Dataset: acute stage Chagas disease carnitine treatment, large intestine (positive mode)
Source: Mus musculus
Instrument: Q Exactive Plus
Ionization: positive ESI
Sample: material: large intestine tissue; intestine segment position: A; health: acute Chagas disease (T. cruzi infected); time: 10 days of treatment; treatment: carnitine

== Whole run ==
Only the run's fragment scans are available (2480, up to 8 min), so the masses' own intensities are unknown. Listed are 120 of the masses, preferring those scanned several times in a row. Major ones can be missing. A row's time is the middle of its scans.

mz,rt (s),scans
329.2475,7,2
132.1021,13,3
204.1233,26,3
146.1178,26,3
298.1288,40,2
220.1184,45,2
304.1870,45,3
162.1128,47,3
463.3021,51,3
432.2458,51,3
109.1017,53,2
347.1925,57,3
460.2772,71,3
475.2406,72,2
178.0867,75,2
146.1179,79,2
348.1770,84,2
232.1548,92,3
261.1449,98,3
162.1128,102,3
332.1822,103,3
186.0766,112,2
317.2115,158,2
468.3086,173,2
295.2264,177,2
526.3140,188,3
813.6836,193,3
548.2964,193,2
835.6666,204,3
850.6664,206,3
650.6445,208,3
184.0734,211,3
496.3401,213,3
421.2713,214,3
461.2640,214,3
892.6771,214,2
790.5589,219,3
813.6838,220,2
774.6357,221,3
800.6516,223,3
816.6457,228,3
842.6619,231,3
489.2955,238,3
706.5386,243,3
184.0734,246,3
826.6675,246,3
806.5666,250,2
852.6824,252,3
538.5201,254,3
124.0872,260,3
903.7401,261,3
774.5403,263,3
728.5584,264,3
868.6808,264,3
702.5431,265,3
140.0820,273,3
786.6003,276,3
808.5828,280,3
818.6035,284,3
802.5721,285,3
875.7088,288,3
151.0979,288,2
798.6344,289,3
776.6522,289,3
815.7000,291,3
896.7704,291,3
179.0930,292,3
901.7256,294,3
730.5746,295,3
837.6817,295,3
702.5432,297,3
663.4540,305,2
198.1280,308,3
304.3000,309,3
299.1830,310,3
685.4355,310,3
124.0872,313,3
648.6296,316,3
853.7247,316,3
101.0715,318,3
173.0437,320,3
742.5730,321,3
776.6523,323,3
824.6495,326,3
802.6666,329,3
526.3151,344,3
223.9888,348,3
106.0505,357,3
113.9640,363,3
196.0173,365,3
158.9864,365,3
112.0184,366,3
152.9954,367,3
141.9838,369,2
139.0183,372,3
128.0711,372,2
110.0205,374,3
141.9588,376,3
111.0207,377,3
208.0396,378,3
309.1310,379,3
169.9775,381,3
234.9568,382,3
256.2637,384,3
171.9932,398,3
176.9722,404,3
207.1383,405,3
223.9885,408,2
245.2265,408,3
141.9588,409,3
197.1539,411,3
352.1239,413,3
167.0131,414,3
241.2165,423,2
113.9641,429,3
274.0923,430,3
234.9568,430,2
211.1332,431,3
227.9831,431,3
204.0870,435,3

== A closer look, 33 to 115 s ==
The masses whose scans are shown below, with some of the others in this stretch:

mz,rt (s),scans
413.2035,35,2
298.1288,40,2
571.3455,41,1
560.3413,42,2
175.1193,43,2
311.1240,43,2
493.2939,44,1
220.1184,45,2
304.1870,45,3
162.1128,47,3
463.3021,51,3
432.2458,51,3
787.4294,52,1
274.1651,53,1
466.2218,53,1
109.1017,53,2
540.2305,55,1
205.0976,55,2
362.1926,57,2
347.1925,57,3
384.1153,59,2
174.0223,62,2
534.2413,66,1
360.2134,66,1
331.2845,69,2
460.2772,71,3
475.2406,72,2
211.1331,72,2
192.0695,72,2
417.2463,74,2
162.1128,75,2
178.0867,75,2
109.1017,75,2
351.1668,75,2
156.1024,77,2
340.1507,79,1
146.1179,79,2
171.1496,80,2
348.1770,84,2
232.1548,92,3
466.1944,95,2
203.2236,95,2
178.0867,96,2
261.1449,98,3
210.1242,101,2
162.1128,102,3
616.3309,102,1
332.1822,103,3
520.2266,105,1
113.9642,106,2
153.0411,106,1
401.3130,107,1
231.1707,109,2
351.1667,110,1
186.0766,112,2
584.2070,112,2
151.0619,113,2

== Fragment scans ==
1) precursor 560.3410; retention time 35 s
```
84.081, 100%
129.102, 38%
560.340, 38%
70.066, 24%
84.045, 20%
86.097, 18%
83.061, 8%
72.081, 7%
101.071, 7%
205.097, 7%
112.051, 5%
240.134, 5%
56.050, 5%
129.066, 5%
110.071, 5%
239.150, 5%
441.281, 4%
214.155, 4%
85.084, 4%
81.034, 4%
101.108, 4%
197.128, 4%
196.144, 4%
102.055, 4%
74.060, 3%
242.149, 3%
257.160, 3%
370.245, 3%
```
C24H46N7O8+; most likely C24H45N7O8 as [M+H]+. No structure assigned. Estimated probability 0.97. Class: Carboxylic acids and derivatives.
Annotated peaks: m/z 56.050 C3H6N+; m/z 70.066 C4H8N+; m/z 72.081 C4H10N+; m/z 81.034 C5H5O+; m/z 83.061 C4H7N2+; m/z 84.045 C4H6NO+; m/z 84.081 C5H10N+; m/z 86.097 C5H12N+; m/z 101.071 C4H9N2O+; m/z 101.108 C5H13N2+; m/z 110.071 C5H8N3+; m/z 112.051 C4H6N3O+; m/z 129.066 C5H9N2O2+; m/z 129.102 C6H13N2O+; m/z 197.128 C10H17N2O2+; m/z 205.097 C11H13N2O2+; m/z 214.155 C10H20N3O2+; m/z 441.281 C20H37N6O5+ (C4H9NO3 lost); m/z 560.340 precursor
Chance of each structure for C24H45N7O8 [M+H]+: CC(C)CC(NC(=O)C(CCC(N)=O)NC(=O)C(N)CCCCN)C(=O)NC(C)C(=O)NC(C(=O)O)C(C)O (in silico) 0.12; something else 0.88

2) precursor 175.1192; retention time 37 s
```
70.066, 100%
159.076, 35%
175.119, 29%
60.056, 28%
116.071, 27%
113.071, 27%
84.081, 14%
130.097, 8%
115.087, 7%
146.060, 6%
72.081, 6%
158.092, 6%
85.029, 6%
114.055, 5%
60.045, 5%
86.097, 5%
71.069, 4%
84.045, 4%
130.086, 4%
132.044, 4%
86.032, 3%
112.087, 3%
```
[M+H]+ of C6H14N4O2, probably Arginine, NC(N)=NCCCC(N)C(=O)O. Estimated probability 0.90. Class: Carboxylic acids and derivatives.
Annotated peaks: m/z 60.045 C2H6NO+ (C4H9N3O lost); m/z 70.066 C4H8N+ (C2H7N3O2 lost); m/z 72.081 C4H10N+ (C2H5N3O2 lost); m/z 84.081 C5H10N+ (CH5N3O2 lost); m/z 85.029 C4H5O2+ (C2H10N4 lost); m/z 86.097 C5H12N+ (CH3N3O2 lost); m/z 113.071 C5H9N2O+ (CH6N2O lost); m/z 114.055 C5H8NO2+ (CH7N3 lost); m/z 115.087 C5H11N2O+ (CH4N2O lost); m/z 116.071 C5H10NO2+ (CH5N3 lost); m/z 130.097 C5H12N3O+ (CH3NO lost); m/z 158.092 C6H12N3O2+ (NH3 lost); m/z 175.119 precursor
Chance of each structure for C6H14N4O2 [M+H]+: Arginine, NC(N)=NCCCC(N)C(=O)O 0.90; something else 0.10

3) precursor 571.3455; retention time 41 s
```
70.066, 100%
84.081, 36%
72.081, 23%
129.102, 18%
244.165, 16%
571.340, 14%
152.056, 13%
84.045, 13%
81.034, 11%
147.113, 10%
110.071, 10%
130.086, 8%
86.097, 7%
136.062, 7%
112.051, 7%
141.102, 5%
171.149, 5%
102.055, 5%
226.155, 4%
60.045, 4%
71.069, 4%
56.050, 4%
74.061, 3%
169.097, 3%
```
The ion is C26H47N6O8+. Estimated probability 0.90.
Annotated peaks: m/z 70.066 C4H8N+; m/z 72.081 C4H10N+; m/z 81.034 C5H5O+; m/z 84.045 C4H6NO+; m/z 84.081 C5H10N+; m/z 86.097 C5H12N+; m/z 102.055 C4H8NO2+; m/z 110.071 C5H8N3+; m/z 112.051 C4H6N3O+; m/z 129.102 C6H13N2O+; m/z 130.086 C6H12NO2+; m/z 141.102 C7H13N2O+; m/z 147.113 C6H15N2O2+; m/z 171.149 C9H19N2O+; m/z 571.340 precursor

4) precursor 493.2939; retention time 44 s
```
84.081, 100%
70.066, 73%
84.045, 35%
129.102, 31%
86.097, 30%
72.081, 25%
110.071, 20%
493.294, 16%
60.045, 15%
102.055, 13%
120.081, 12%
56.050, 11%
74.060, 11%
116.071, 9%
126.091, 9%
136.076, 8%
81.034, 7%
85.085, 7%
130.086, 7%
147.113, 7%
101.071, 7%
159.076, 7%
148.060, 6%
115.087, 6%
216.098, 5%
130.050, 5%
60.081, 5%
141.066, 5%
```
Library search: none. Formula: undetermined. Low-mass fragments fit 159.076 C6H11N2O3+, 147.113 C6H15N2O2+, 141.066 C6H9N2O2+, 130.050 C5H8NO3+, 120.081 C8H10N+, 116.071 C5H10NO2+, 115.087 C5H11N2O+, 110.071 C5H8N3+, 102.055 C4H8NO2+, 101.071 C4H9N2O+, 86.097 C5H12N+, 84.081 C5H10N+, 84.045 C4H6NO+, 81.034 C5H5O+, 74.060 C3H8NO+, 72.081 C4H10N+, 70.066 C4H8N+, 60.081 C3H10N+, 60.045 C2H6NO+, 56.050 C3H6N+. Commonly read as 110.071 (histidine immonium), 86.097 (leucine or isoleucine immonium), 84.081 (lysine or pipecolate immonium), though other structures fit.

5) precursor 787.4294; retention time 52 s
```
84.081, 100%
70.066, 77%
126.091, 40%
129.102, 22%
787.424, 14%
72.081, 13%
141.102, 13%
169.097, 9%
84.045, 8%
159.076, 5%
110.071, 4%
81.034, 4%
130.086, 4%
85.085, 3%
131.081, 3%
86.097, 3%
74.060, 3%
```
Tentative composition C33H59N10O12+. Estimated probability 0.81.
Annotated peaks: m/z 70.066 C4H8N+; m/z 72.081 C4H10N+; m/z 84.045 C4H6NO+; m/z 84.081 C5H10N+; m/z 110.071 C5H8N3+; m/z 126.091 C7H12NO+; m/z 129.102 C6H13N2O+; m/z 141.102 C7H13N2O+; m/z 159.076 C6H11N2O3+; m/z 169.097 C8H13N2O2+; m/z 787.424 precursor

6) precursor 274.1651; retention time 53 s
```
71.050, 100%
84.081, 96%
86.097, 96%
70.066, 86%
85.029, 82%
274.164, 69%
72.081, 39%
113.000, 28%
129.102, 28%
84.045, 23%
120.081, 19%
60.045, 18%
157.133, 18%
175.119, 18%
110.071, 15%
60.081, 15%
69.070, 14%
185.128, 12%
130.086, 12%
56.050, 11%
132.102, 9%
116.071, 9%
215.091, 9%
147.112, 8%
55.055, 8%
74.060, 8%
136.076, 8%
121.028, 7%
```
Level 3: CAR 6:1;O | C13H23NO5 | [M+H]+.
Annotated peaks: m/z 55.055 C4H7+; m/z 56.050 C3H6N+; m/z 60.045 C2H6NO+; m/z 60.081 C3H10N+; m/z 69.070 C5H9+; m/z 70.066 C4H8N+; m/z 71.050 C4H7O+; m/z 72.081 C4H10N+; m/z 74.060 C3H8NO+; m/z 84.045 C4H6NO+ (C9H18O4 lost); m/z 84.081 C5H10N+ (C8H14O5 lost); m/z 85.029 C4H5O2+ (C9H19NO3 lost); m/z 86.097 C5H12N+ (C8H12O5 lost); m/z 116.071 C5H10NO2+ (C8H14O3 lost); m/z 120.081 C8H10N+; m/z 121.028 C7H5O2+; m/z 130.086 C6H12NO2+ (C7H12O3 lost); m/z 132.102 C6H14NO2+ (C7H10O3 lost); m/z 136.076 C8H10NO+; m/z 215.091 C10H15O5+ (C3H9N lost); m/z 274.164 precursor

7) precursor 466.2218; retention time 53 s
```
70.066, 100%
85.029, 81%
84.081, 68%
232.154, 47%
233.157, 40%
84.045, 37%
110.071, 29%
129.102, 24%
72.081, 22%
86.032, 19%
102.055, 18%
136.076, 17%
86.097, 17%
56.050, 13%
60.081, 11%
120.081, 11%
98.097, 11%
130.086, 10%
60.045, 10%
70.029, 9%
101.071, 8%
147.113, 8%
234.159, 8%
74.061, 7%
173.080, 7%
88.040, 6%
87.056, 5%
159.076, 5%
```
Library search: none. Formula candidates: C19H36N3O8S+ 0.13. Low-mass fragments fit 159.076 C6H11N2O3+, 147.113 C6H15N2O2+, 120.081 C8H10N+, 110.071 C5H8N3+, 102.055 C4H8NO2+, 101.071 C4H9N2O+, 98.097 C6H12N+, 88.040 C3H6NO2+, 87.056 C3H7N2O+, 86.097 C5H12N+, 85.029 C4H5O2+, 84.081 C5H10N+, 84.045 C4H6NO+, 74.061 C3H8NO+, 72.081 C4H10N+, 70.066 C4H8N+, 70.029 C3H4NO+, 60.081 C3H10N+, 60.045 C2H6NO+, 56.050 C3H6N+. Commonly read as 110.071 (histidine immonium), 86.097 (leucine or isoleucine immonium), 85.029 (the acylcarnitine marker), though other structures fit.

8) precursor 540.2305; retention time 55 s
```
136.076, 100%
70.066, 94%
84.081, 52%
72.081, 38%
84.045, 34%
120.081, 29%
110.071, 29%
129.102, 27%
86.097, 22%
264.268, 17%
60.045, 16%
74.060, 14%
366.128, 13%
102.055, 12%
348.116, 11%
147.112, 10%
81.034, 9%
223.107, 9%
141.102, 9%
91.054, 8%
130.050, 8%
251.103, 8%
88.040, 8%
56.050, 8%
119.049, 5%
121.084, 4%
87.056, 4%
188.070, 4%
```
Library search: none. Formula: undetermined. Low-mass fragments fit 147.112 C6H15N2O2+, 130.050 C5H8NO3+, 120.081 C8H10N+, 110.071 C5H8N3+, 102.055 C4H8NO2+, 91.054 C7H7+, 88.040 C3H6NO2+, 86.097 C5H12N+, 84.081 C5H10N+, 84.045 C4H6NO+, 81.034 C5H5O+, 74.060 C3H8NO+, 72.081 C4H10N+, 70.066 C4H8N+, 60.045 C2H6NO+, 56.050 C3H6N+. Commonly read as 120.081 (phenylalanine immonium), 110.071 (histidine immonium), 86.097 (leucine or isoleucine immonium), though other structures fit.

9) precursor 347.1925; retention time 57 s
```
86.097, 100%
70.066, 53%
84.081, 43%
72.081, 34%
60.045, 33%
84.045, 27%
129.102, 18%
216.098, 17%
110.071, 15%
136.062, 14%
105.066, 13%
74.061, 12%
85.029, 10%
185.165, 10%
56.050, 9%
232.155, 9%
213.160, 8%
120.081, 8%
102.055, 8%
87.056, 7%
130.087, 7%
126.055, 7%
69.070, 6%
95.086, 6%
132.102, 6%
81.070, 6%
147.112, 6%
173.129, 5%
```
C14H27N4O6+; most likely C14H26N4O6 as [M+H]+. No structure assigned. Estimated probability 0.91.
Annotated peaks: m/z 56.050 C3H6N+; m/z 60.045 C2H6NO+; m/z 69.070 C5H9+; m/z 70.066 C4H8N+; m/z 72.081 C4H10N+; m/z 74.061 C3H8NO+; m/z 81.070 C6H9+; m/z 84.045 C4H6NO+; m/z 84.081 C5H10N+; m/z 85.029 C4H5O2+; m/z 86.097 C5H12N+; m/z 87.056 C3H7N2O+; m/z 95.086 C7H11+; m/z 102.055 C4H8NO2+; m/z 105.066 C3H9N2O2+; m/z 110.071 C5H8N3+; m/z 120.081 C8H10N+; m/z 126.055 C6H8NO2+; m/z 129.102 C6H13N2O+; m/z 130.087 C6H12NO2+; m/z 132.102 C6H14NO2+; m/z 147.112 C6H15N2O2+; m/z 173.129 C8H17N2O2+ (C6H10N2O4 lost); m/z 185.165 C10H21N2O+ (C4H6N2O5 lost); m/z 213.160 C11H21N2O2+ (C3H6N2O4 lost); m/z 216.098 C8H14N3O4+ (C6H13NO2 lost); m/z 232.155 C11H22NO4+ (C3H5N3O2 lost)

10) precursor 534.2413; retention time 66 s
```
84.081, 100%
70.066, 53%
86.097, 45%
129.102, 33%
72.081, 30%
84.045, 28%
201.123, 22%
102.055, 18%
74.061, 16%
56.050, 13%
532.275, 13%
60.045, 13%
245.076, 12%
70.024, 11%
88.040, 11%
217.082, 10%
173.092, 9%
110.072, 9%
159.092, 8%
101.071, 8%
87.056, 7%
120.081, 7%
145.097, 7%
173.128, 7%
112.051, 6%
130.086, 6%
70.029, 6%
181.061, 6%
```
Tentative composition C21H36N5O11+. Estimated probability 0.65.
Annotated peaks: m/z 56.050 C3H6N+; m/z 60.045 C2H6NO+; m/z 70.029 C3H4NO+; m/z 70.066 C4H8N+; m/z 72.081 C4H10N+; m/z 74.061 C3H8NO+; m/z 84.045 C4H6NO+; m/z 84.081 C5H10N+; m/z 86.097 C5H12N+; m/z 87.056 C3H7N2O+; m/z 88.040 C3H6NO2+; m/z 101.071 C4H9N2O+; m/z 102.055 C4H8NO2+; m/z 110.072 C5H8N3+; m/z 112.051 C4H6N3O+; m/z 120.081 C8H10N+; m/z 129.102 C6H13N2O+; m/z 130.086 C6H12NO2+; m/z 145.097 C6H13N2O2+; m/z 159.092 C10H11N2+; m/z 173.092 C7H13N2O3+; m/z 173.128 C8H17N2O2+; m/z 181.061 C8H9N2O3+; m/z 201.123 C9H17N2O3+; m/z 217.082 C8H13N2O5+

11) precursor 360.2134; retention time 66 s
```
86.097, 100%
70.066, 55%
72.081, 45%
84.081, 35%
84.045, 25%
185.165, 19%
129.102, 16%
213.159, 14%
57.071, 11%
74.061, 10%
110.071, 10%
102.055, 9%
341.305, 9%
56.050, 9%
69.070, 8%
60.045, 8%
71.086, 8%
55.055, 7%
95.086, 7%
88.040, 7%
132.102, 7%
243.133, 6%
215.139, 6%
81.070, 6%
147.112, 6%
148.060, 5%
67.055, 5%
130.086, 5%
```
C16H30N3O6+; most likely C16H29N3O6 as [M+H]+. No structure assigned. Estimated probability 0.92.
Annotated peaks: m/z 55.055 C4H7+; m/z 56.050 C3H6N+; m/z 57.071 C4H9+; m/z 60.045 C2H6NO+; m/z 67.055 C5H7+; m/z 69.070 C5H9+; m/z 70.066 C4H8N+; m/z 71.086 C5H11+; m/z 72.081 C4H10N+; m/z 74.061 C3H8NO+; m/z 81.070 C6H9+; m/z 84.045 C4H6NO+; m/z 84.081 C5H10N+; m/z 86.097 C5H12N+; m/z 88.040 C3H6NO2+; m/z 95.086 C7H11+; m/z 102.055 C4H8NO2+; m/z 110.071 C5H8N3+; m/z 129.102 C6H13N2O+; m/z 130.086 C6H12NO2+; m/z 132.102 C6H14NO2+; m/z 147.112 C6H15N2O2+; m/z 148.060 C5H10NO4+; m/z 185.165 C10H21N2O+ (C6H9NO5 lost); m/z 213.159 C11H21N2O2+ (C5H9NO4 lost); m/z 215.139 C10H19N2O3+ (C6H11NO3 lost)
Chance of each structure for C16H29N3O6 [M+H]+: Val-Ile-Glu, CCC(C)C(NC(=O)C(N)C(C)C)C(=O)NC(CCC(=O)O)C(=O)O 0.06; Leu-Val-Glu, CC(C)CC(N)C(=O)NC(C(=O)NC(CCC(=O)O)C(=O)O)C(C)C 0.04; Ile-Val-Glu, CCC(C)C(N)C(=O)NC(C(=O)NC(CCC(=O)O)C(=O)O)C(C)C 0.04; something else 0.86

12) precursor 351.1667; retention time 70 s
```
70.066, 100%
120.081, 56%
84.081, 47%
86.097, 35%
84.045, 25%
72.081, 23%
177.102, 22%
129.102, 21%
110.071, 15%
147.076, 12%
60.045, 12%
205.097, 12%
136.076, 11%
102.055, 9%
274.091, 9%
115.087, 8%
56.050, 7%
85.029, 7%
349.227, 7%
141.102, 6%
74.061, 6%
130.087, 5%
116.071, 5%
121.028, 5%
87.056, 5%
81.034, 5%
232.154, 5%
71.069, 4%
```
Tentative composition C16H23N4O5+. Estimated probability 0.58.
Annotated peaks: m/z 56.050 C3H6N+; m/z 60.045 C2H6NO+; m/z 70.066 C4H8N+; m/z 72.081 C4H10N+; m/z 74.061 C3H8NO+; m/z 81.034 C5H5O+; m/z 84.045 C4H6NO+; m/z 84.081 C5H10N+; m/z 85.029 C4H5O2+; m/z 86.097 C5H12N+; m/z 87.056 C3H7N2O+; m/z 102.055 C4H8NO2+; m/z 110.071 C5H8N3+; m/z 115.087 C5H11N2O+; m/z 116.071 C5H10NO2+; m/z 120.081 C8H10N+; m/z 121.028 C7H5O2+; m/z 129.102 C6H13N2O+; m/z 130.087 C6H12NO2+; m/z 136.076 C8H10NO+; m/z 141.102 C7H13N2O+; m/z 147.076 C5H11N2O3+; m/z 177.102 C10H13N2O+ (C6H10N2O4 lost); m/z 205.097 C11H13N2O2+ (C5H10N2O3 lost)
Chance of each structure for C16H22N4O5 [M+H]+: Gly-Phe-Gln, NCC(=O)NC(Cc1ccccc1)C(=O)NC(CCC(N)=O)C(=O)O 0.18; something else 0.82

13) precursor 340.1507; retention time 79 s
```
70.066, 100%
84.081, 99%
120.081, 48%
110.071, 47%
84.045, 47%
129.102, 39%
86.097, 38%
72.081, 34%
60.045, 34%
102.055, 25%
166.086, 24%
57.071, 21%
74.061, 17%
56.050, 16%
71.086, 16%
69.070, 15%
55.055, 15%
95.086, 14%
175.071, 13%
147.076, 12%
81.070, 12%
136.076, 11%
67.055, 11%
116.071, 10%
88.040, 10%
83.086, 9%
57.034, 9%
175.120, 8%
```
Tentatively Ser-Ser-Phe, NC(CO)C(=O)NC(CO)C(=O)NC(Cc1ccccc1)C(=O)O or a related isomer (C15H21N3O6, [M+H]+). A better scan would help confirm this. Estimated probability 0.51.
Annotated peaks: m/z 55.055 C4H7+; m/z 56.050 C3H6N+; m/z 57.034 C3H5O+; m/z 57.071 C4H9+; m/z 60.045 C2H6NO+; m/z 67.055 C5H7+; m/z 69.070 C5H9+; m/z 70.066 C4H8N+; m/z 71.086 C5H11+; m/z 72.081 C4H10N+; m/z 74.061 C3H8NO+; m/z 81.070 C6H9+; m/z 83.086 C6H11+; m/z 84.045 C4H6NO+; m/z 84.081 C5H10N+; m/z 86.097 C5H12N+; m/z 88.040 C3H6NO2+; m/z 95.086 C7H11+; m/z 102.055 C4H8NO2+; m/z 110.071 C5H8N3+; m/z 116.071 C5H10NO2+; m/z 120.081 C8H10N+; m/z 129.102 C6H13N2O+; m/z 136.076 C8H10NO+; m/z 147.076 C5H11N2O3+ (C10H11NO3 lost); m/z 166.086 C9H12NO2+ (C6H10N2O4 lost); m/z 175.071 C6H11N2O4+ (C9H11NO2 lost)
Chance of each structure for C15H21N3O6 [M+H]+: Ser-Ser-Phe, NC(CO)C(=O)NC(CO)C(=O)NC(Cc1ccccc1)C(=O)O 0.38; something else 0.62

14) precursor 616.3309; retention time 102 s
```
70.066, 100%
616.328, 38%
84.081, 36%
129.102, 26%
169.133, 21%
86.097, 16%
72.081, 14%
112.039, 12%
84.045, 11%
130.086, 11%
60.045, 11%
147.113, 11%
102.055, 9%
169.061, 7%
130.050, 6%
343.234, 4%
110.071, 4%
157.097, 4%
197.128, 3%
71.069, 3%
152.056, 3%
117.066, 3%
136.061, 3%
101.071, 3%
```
C26H46N7O10+; most likely C26H45N7O10 as [M+H]+. No structure assigned. Estimated probability 0.89. Class: Polypeptides.
Annotated peaks: m/z 60.045 C2H6NO+; m/z 70.066 C4H8N+; m/z 72.081 C4H10N+; m/z 84.045 C4H6NO+; m/z 84.081 C5H10N+; m/z 86.097 C5H12N+; m/z 102.055 C4H8NO2+; m/z 112.039 C5H6NO2+; m/z 129.102 C6H13N2O+; m/z 130.050 C5H8NO3+; m/z 130.086 C6H12NO2+; m/z 147.113 C6H15N2O2+; m/z 169.061 C7H9N2O3+; m/z 169.133 C9H17N2O+; m/z 616.328 precursor
Chance of each structure for C26H45N7O10 [M+H]+: CC(=O)NC(CO)C(=O)NCC(=O)NC(CO)C(=O)N1CCCC1C(=O)NC(C(=O)NC(CCCCN)C(=O)O)C(C)C (in silico) 0.20; something else 0.80

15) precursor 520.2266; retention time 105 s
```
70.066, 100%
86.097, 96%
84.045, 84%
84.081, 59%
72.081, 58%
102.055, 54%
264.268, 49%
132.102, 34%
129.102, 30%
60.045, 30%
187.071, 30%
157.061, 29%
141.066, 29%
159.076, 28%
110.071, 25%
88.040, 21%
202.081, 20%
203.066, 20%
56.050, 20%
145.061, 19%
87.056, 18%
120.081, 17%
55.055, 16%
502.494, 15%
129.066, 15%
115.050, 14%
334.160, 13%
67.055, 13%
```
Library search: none. Formula candidates: C29H34N3O4S+ 0.09. Low-mass fragments fit 159.076 C6H11N2O3+, 157.061 C6H9N2O3+, 145.061 C5H9N2O3+, 141.066 C6H9N2O2+, 129.066 C5H9N2O2+, 120.081 C8H10N+, 115.050 C4H7N2O2+, 110.071 C5H8N3+, 102.055 C4H8NO2+, 88.040 C3H6NO2+, 87.056 C3H7N2O+, 86.097 C5H12N+, 84.081 C5H10N+, 84.045 C4H6NO+, 72.081 C4H10N+, 70.066 C4H8N+, 67.055 C5H7+, 60.045 C2H6NO+, 56.050 C3H6N+, 55.055 C4H7+. Commonly read as 120.081 (phenylalanine immonium), 110.071 (histidine immonium), 86.097 (leucine or isoleucine immonium), though other structures fit.

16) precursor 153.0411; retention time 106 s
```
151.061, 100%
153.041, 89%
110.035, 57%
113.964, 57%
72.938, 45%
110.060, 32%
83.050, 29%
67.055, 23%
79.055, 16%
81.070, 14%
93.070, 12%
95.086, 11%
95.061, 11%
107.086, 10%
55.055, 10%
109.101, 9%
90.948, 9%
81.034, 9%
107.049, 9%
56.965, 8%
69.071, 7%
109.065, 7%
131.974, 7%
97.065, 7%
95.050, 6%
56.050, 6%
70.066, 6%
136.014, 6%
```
C5H5N4O2+; most likely C5H4N4O2 as [M+H]+. No structure assigned. Some main peaks are unassigned, so the spectrum may be mixed.

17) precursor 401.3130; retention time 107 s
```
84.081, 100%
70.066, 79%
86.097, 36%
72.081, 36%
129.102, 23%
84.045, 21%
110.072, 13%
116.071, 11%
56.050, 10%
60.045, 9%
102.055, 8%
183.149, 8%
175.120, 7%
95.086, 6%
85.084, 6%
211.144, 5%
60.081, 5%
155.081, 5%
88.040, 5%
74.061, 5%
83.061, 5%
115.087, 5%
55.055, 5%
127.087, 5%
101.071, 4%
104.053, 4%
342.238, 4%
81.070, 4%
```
Tentative composition C20H41N4O4+. Estimated probability 0.74.
Annotated peaks: m/z 55.055 C4H7+; m/z 56.050 C3H6N+; m/z 60.045 C2H6NO+; m/z 60.081 C3H10N+; m/z 70.066 C4H8N+; m/z 72.081 C4H10N+; m/z 74.061 C3H8NO+; m/z 83.061 C4H7N2+; m/z 84.045 C4H6NO+; m/z 84.081 C5H10N+; m/z 86.097 C5H12N+; m/z 88.040 C3H6NO2+; m/z 95.086 C7H11+; m/z 101.071 C4H9N2O+; m/z 102.055 C4H8NO2+; m/z 110.072 C5H8N3+; m/z 115.087 C5H11N2O+; m/z 116.071 C5H10NO2+; m/z 127.087 C6H11N2O+; m/z 129.102 C6H13N2O+; m/z 155.081 C7H11N2O2+; m/z 175.120 C6H15N4O2+; m/z 183.149 C10H19N2O+; m/z 211.144 C11H19N2O2+ (C9H22N2O2 lost)

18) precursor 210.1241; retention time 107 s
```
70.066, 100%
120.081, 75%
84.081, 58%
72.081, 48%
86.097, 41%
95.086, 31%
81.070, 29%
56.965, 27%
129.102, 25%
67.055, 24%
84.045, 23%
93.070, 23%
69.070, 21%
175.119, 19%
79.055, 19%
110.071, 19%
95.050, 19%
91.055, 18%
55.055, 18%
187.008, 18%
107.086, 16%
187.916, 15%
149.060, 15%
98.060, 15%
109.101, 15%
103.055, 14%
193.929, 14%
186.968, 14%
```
Tentative composition C10H16N3O2+. The call may need more than this one scan. Estimated probability 0.63.
Annotated peaks: m/z 55.055 C4H7+ (C6H9N3O2 lost); m/z 67.055 C5H7+ (C5H9N3O2 lost); m/z 69.070 C5H9+ (C5H7N3O2 lost); m/z 70.066 C4H8N+ (C6H8N2O2 lost); m/z 72.081 C4H10N+ (C6H6N2O2 lost); m/z 79.055 C6H7+ (C4H9N3O2 lost); m/z 81.070 C6H9+ (C4H7N3O2 lost); m/z 84.045 C4H6NO+ (C6H10N2O lost); m/z 84.081 C5H10N+ (C5H6N2O2 lost); m/z 86.097 C5H12N+ (C5H4N2O2 lost); m/z 91.055 C7H7+ (C3H9N3O2 lost); m/z 93.070 C7H9+ (C3H7N3O2 lost); m/z 95.050 C6H7O+ (C4H9N3O lost); m/z 95.086 C7H11+ (C3H5N3O2 lost); m/z 98.060 C5H8NO+ (C5H8N2O lost); m/z 103.055 C8H7+ (C2H9N3O2 lost); m/z 107.086 C8H11+ (C2H5N3O2 lost); m/z 109.101 C8H13+ (C2H3N3O2 lost); m/z 110.071 C5H8N3+ (C5H8O2 lost); m/z 120.081 C8H10N+ (C2H6N2O2 lost); m/z 129.102 C6H13N2O+ (C4H3NO lost); m/z 149.060 C9H9O2+ (CH7N3 lost)

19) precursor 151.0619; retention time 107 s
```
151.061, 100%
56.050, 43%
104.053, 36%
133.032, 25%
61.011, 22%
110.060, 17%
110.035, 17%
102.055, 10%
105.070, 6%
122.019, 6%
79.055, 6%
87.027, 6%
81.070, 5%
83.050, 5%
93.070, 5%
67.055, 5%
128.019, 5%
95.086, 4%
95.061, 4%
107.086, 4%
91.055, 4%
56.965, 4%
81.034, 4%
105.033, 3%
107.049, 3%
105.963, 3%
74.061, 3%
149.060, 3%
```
The ion is C6H7N4O+.

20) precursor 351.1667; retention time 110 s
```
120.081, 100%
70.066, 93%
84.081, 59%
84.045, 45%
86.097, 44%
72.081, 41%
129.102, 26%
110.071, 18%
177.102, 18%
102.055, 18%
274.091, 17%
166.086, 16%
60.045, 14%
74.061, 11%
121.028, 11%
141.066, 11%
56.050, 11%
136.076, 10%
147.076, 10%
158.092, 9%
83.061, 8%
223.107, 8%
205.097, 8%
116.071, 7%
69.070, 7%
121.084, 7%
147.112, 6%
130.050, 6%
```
Tentative composition C16H23N4O5+. Estimated probability 0.58.
Annotated peaks: m/z 56.050 C3H6N+; m/z 60.045 C2H6NO+; m/z 69.070 C5H9+; m/z 70.066 C4H8N+; m/z 72.081 C4H10N+; m/z 74.061 C3H8NO+; m/z 83.061 C4H7N2+; m/z 84.045 C4H6NO+; m/z 84.081 C5H10N+; m/z 86.097 C5H12N+; m/z 102.055 C4H8NO2+; m/z 110.071 C5H8N3+; m/z 116.071 C5H10NO2+; m/z 120.081 C8H10N+; m/z 121.028 C7H5O2+; m/z 129.102 C6H13N2O+; m/z 130.050 C5H8NO3+; m/z 136.076 C8H10NO+; m/z 141.066 C6H9N2O2+; m/z 147.076 C5H11N2O3+; m/z 147.112 C6H15N2O2+; m/z 158.092 C6H12N3O2+ (C10H11NO3 lost); m/z 166.086 C9H12NO2+ (C7H11N3O3 lost); m/z 177.102 C10H13N2O+ (C6H10N2O4 lost); m/z 205.097 C11H13N2O2+ (C5H10N2O3 lost); m/z 223.107 C11H15N2O3+ (C5H8N2O2 lost)
Chance of each structure for C16H22N4O5 [M+H]+: Gly-Phe-Gln, NCC(=O)NC(Cc1ccccc1)C(=O)NC(CCC(N)=O)C(=O)O 0.18; something else 0.82

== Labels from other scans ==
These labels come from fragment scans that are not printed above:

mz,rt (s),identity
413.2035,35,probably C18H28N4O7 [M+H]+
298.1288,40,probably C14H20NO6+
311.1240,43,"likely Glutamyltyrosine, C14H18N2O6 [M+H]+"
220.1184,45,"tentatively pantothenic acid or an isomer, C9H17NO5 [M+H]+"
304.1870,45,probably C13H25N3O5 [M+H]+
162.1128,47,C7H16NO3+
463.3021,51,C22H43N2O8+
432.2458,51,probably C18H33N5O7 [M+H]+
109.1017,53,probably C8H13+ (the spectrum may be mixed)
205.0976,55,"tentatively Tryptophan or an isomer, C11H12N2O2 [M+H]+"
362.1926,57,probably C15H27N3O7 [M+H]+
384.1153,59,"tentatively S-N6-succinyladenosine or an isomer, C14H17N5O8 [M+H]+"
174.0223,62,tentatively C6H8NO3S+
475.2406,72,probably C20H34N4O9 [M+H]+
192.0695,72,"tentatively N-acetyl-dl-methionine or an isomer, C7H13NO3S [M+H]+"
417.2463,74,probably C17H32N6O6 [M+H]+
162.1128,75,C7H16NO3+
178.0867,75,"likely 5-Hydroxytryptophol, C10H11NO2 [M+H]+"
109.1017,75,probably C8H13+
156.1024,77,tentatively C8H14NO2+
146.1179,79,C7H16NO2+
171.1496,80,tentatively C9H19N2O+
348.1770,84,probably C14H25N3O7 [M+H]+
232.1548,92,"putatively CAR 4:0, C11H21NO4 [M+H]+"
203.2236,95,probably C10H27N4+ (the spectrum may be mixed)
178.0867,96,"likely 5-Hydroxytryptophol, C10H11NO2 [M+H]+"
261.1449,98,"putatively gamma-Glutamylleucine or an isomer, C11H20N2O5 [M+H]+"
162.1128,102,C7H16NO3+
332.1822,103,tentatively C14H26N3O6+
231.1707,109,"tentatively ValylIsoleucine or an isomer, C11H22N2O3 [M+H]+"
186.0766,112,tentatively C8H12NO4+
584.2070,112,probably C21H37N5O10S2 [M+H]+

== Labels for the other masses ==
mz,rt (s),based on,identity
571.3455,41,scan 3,C26H47N6O8+
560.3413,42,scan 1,probably C24H45N7O8 [M+H]+
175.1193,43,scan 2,"likely Arginine, C6H14N4O2 [M+H]+"
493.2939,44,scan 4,unlabelled
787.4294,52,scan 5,tentatively C33H59N10O12+
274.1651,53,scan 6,"CAR 6:1;O, C13H23NO5 [M+H]+"
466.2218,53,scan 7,unlabelled
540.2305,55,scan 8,unlabelled
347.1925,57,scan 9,probably C14H26N4O6 [M+H]+
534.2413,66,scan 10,tentatively C21H36N5O11+
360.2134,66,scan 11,probably C16H29N3O6 [M+H]+
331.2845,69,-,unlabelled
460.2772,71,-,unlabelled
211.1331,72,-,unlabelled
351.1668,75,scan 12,tentatively C16H23N4O5+
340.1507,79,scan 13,"tentatively Ser-Ser-Phe or an isomer, C15H21N3O6 [M+H]+"
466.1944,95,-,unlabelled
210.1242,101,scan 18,tentatively C10H16N3O2+
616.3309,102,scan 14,probably C26H45N7O10 [M+H]+
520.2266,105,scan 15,unlabelled
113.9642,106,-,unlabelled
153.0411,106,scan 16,probably C5H4N4O2 [M+H]+ (the spectrum may be mixed)
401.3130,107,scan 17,tentatively C20H41N4O4+
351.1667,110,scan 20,tentatively C16H23N4O5+
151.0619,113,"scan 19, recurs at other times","probably C6H7N4O+ (perhaps background, or a peak's tail)"